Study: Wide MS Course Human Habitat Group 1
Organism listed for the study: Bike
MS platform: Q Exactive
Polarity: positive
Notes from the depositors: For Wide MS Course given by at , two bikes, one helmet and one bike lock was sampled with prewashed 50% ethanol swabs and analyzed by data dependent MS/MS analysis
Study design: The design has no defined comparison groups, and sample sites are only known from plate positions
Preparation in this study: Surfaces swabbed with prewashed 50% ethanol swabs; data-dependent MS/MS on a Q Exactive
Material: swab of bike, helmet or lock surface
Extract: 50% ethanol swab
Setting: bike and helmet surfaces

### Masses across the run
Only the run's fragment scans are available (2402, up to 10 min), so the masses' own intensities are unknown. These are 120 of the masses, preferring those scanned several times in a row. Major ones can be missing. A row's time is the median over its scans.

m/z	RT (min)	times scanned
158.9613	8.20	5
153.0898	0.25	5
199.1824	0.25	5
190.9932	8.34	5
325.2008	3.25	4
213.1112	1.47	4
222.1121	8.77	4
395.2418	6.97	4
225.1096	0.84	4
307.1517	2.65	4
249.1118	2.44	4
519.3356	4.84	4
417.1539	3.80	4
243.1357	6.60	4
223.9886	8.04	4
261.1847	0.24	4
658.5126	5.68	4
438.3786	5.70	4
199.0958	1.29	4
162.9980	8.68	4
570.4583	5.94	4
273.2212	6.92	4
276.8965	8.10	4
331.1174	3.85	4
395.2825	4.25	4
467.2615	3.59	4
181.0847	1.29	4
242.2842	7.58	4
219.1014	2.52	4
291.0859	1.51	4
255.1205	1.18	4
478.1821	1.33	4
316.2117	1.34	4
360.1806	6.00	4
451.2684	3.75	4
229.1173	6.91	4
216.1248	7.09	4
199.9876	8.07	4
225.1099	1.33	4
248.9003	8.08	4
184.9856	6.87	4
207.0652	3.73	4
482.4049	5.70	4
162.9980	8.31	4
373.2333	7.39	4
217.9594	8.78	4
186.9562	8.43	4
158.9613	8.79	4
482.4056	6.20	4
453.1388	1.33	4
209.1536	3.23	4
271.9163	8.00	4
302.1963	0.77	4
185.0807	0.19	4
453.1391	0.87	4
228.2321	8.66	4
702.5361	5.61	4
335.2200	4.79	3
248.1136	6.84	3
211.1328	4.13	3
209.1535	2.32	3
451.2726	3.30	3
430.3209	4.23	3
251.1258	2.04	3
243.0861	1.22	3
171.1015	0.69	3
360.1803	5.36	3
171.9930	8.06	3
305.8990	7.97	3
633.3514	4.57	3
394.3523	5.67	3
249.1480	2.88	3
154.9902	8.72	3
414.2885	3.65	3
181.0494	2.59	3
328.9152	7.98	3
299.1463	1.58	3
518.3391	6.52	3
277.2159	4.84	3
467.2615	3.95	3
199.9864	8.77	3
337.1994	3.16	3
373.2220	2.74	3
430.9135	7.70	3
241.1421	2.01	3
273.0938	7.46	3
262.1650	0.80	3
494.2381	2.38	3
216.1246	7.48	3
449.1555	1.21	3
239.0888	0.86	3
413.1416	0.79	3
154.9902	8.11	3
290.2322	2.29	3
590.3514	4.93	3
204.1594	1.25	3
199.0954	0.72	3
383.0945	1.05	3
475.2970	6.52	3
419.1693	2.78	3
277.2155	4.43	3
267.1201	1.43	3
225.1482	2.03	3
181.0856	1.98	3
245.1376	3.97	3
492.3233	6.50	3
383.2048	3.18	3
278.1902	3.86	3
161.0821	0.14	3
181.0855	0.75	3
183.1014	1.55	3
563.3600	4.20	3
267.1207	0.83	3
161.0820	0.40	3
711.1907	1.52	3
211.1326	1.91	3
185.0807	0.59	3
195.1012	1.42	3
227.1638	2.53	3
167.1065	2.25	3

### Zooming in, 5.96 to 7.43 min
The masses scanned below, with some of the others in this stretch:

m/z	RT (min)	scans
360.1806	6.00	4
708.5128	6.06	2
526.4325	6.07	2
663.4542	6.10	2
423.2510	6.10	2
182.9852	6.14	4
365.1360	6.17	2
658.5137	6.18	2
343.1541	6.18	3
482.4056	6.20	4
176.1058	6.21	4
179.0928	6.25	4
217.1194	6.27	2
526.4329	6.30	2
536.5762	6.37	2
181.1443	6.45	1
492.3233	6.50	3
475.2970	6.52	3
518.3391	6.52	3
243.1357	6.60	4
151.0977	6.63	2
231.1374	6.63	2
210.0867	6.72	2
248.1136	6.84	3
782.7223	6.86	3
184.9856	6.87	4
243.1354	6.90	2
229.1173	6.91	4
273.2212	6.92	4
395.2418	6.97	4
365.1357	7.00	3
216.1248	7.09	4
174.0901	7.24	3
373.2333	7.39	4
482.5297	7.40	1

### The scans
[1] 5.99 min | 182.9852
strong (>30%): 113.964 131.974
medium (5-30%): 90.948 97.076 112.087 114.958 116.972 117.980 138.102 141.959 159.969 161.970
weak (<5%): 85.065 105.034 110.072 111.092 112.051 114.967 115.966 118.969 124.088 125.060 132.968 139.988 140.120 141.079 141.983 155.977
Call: Reads as inorganic or metal-containing ion. Estimated probability 0.80.

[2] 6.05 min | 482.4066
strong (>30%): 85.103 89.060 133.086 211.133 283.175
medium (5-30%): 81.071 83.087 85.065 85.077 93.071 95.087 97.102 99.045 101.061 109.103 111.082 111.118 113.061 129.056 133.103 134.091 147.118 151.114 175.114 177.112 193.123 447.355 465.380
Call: Precursor loses NH3 to 465.380. Small ions: 99.045 C5H7O2+, 89.060 C4H9O2+, 85.065 C5H9O+. Commonly read as 89.060 (polyethylene glycol unit), though other structures fit.

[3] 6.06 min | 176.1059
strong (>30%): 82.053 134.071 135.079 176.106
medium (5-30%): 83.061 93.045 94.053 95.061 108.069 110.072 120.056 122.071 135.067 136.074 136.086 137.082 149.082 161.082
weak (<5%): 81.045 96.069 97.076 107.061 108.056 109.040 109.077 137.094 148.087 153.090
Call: Small ions: 161.082 C8H9N4+, 149.082 C7H9N4+, 137.082 C6H9N4+, 134.071 C7H8N3+, 122.071 C6H8N3+, 120.056 C6H6N3+, 110.072 C5H8N3+.

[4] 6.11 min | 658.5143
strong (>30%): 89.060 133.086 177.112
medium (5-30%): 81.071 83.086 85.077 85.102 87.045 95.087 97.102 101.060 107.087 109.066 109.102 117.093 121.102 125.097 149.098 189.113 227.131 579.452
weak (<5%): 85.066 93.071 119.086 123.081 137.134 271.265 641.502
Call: Small ions: 101.060 C5H9O2+, 89.060 C4H9O2+, 85.102 C6H13+. Commonly read as 89.060 (polyethylene glycol unit), though other structures fit.

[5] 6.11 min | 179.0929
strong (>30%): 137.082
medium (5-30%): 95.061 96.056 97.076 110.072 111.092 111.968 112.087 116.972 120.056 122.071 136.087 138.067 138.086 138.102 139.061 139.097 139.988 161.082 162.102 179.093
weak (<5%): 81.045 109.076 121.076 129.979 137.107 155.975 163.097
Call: C8H11N4O+; most likely C8H10N4O as [M+H]+. No structure assigned. Estimated probability 0.83.
Peak formulas, by exact mass:
81.045 C4H5N2+
95.061 C5H7N2+
96.056 C4H6N3+
97.076 C5H9N2+
109.076 C6H9N2+
110.072 C5H8N3+
111.092 C6H11N2+
112.087 C5H10N3+
120.056 C6H6N3+
121.076 C7H9N2+
122.071 C6H8N3+
136.087 C7H10N3+
137.082 C6H9N4+
138.067 C6H8N3O+
139.061 C5H7N4O+
161.082 C8H9N4+
179.093 precursor

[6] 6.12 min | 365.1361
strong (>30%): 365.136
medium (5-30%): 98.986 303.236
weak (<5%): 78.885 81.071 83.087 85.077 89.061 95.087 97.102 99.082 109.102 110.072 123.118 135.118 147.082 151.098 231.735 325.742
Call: The ion is C20H22NaO5+. Another ion of the same compound would help confirm this.

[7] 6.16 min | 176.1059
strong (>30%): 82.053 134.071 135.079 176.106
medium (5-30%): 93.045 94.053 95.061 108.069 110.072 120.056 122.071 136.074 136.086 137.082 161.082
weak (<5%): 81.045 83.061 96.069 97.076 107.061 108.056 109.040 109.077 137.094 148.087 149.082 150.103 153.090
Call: Small ions: 161.082 C8H9N4+, 137.082 C6H9N4+, 134.071 C7H8N3+, 122.071 C6H8N3+, 120.056 C6H6N3+, 110.072 C5H8N3+.

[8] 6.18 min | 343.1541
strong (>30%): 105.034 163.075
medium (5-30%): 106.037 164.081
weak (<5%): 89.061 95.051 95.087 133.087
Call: Tentatively Di(propylene glycol) dibenzoate, CC(COCC(C)OC(=O)c1ccccc1)OC(=O)c1ccccc1 (C20H22O5, [M+H]+). Estimated probability 0.61.
Structure candidates for C20H22O5 [M+H]+, most likely first:
Di(propylene glycol) dibenzoate, CC(COCC(C)OC(=O)c1ccccc1)OC(=O)c1ccccc1: 0.61
2-(2-benzoyloxypropoxy)propyl benzoate, CC(COC(=O)c1ccccc1)OCC(C)OC(=O)c1ccccc1: 0.11
3-(3-benzoyloxypropoxy)propyl benzoate, O=C(OCCCOCCCOC(=O)c1ccccc1)c1ccccc1: 0.10
2-(1-benzoyloxypropan-2-yloxy)propyl benzoate, CC(COC(=O)c1ccccc1)OC(C)COC(=O)c1ccccc1: 0.09
none of these: 0.09
Peak formulas, by exact mass:
105.034 C7H5O+
163.075 C10H11O2+

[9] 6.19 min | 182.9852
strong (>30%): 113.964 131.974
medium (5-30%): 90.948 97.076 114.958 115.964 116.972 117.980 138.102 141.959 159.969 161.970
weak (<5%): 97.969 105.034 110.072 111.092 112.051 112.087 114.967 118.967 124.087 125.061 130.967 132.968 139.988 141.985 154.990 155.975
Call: Reads as inorganic or metal-containing ion. Estimated probability 0.80.

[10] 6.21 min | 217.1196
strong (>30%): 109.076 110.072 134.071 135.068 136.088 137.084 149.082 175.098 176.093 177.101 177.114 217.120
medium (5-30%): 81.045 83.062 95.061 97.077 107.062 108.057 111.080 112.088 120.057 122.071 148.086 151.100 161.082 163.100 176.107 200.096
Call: Tentative composition C10H13N6+. A better scan would help confirm this. Estimated probability 0.72.
Peak formulas, by exact mass:
81.045 C4H5N2+
95.061 C5H7N2+
109.076 C6H9N2+
110.072 C5H8N3+
122.071 C6H8N3+
134.071 C7H8N3+
148.086 C8H10N3+
149.082 C7H9N4+
161.082 C8H9N4+
175.098 C9H11N4+
176.093 C8H10N5+
176.107 C9H12N4+•
177.101 C8H11N5+•
217.120 precursor

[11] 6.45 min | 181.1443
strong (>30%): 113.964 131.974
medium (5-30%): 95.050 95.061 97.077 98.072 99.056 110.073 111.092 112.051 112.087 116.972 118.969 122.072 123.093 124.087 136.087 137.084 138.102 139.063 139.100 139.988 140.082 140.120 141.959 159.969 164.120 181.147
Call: Tentative composition C9H17N4+. The call may need more than this one scan. Some main peaks are unassigned, so the spectrum may be mixed.

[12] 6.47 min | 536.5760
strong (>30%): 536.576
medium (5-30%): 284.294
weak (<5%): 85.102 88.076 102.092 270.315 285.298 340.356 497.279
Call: Tentatively N-octadecyloctadecanamide, CCCCCCCCCCCCCCCCCCNC(=O)CCCCCCCCCCCCCCCCC or a related isomer (C36H73NO, [M+H]+). Estimated probability 0.51.
Peak formulas, by exact mass:
85.102 C6H13+
88.076 C4H10NO+
102.092 C5H12NO+
270.315 C18H40N+
284.294 C18H38NO+
340.356 C22H46NO+
536.576 precursor

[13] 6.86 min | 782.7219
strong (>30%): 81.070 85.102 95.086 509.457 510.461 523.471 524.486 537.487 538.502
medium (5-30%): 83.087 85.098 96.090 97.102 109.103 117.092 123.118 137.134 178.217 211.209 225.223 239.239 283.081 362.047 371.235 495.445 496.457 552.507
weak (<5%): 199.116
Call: Lipid: TG 45:0 (C48H92O6, [M+NH4]+).
Peak formulas, by exact mass:
81.070 C6H9+
95.086 C7H11+
97.102 C7H13+
117.092 C6H13O2+
509.457 C32H61O4+
523.471 C33H63O4+
537.487 C34H65O4+

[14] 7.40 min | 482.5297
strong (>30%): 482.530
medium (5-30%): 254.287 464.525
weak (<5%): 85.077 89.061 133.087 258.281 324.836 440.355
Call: Tentative composition C32H68NO+. A better scan would help confirm this.

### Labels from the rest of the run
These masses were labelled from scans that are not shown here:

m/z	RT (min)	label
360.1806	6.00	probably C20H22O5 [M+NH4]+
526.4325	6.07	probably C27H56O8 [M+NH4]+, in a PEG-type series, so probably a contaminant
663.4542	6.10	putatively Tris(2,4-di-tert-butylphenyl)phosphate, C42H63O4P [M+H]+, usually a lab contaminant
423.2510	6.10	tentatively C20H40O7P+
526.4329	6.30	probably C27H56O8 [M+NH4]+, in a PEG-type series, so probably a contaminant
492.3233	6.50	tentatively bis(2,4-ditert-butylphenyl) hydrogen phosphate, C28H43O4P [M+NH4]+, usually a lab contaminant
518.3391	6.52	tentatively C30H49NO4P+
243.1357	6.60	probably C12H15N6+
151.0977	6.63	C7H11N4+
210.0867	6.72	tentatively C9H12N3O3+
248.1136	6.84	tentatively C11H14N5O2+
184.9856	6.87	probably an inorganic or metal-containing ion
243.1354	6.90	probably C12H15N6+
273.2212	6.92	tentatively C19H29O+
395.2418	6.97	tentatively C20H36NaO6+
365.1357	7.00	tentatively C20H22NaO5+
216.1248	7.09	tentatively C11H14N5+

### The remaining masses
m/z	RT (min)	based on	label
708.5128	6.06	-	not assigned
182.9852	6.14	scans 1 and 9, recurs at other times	probably an inorganic or metal-containing ion (perhaps background, or a peak's tail)
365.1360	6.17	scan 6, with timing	probably [M+Na]+ of the molecule that gives 343.1541 (tentatively Di(propylene glycol) dibenzoate), usually a lab contaminant
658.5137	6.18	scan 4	not assigned
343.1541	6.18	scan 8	tentatively Di(propylene glycol) dibenzoate, C20H22O5 [M+H]+, usually a lab contaminant
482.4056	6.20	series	likely an ethoxylated polymer, in a series 44.026 Da apart in neutral mass
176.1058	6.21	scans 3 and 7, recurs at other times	not assigned (perhaps background, or a peak's tail)
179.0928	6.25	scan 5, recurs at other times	probably C8H10N4O [M+H]+ (perhaps background, or a peak's tail)
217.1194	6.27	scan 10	tentatively C10H13N6+
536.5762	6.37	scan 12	tentatively N-octadecyloctadecanamide or an isomer, C36H73NO [M+H]+, usually a lab contaminant
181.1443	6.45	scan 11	tentatively C9H17N4+ (the spectrum may be mixed)
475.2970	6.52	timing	probably [M+H]+ of the molecule that gives 492.3233 (C28H43O4P), usually a lab contaminant
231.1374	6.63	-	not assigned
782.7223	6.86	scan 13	TG 45:0, C48H92O6 [M+NH4]+
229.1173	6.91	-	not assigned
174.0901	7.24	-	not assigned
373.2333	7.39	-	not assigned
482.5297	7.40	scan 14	tentatively C32H68NO+

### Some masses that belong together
- At 6.18 min, 2 masses probably come from one molecule, tentatively Di(propylene glycol) dibenzoate (C20H22O5), usually a lab contaminant: 343.1541 [M+H]+ and 365.1360 [M+Na]+.
- At 6.50 min, 2 masses probably come from one molecule, tentatively bis(2,4-ditert-butylphenyl) hydrogen phosphate (C28H43O4P), usually a lab contaminant: 492.3233 [M+NH4]+ and 475.2970 [M+H]+.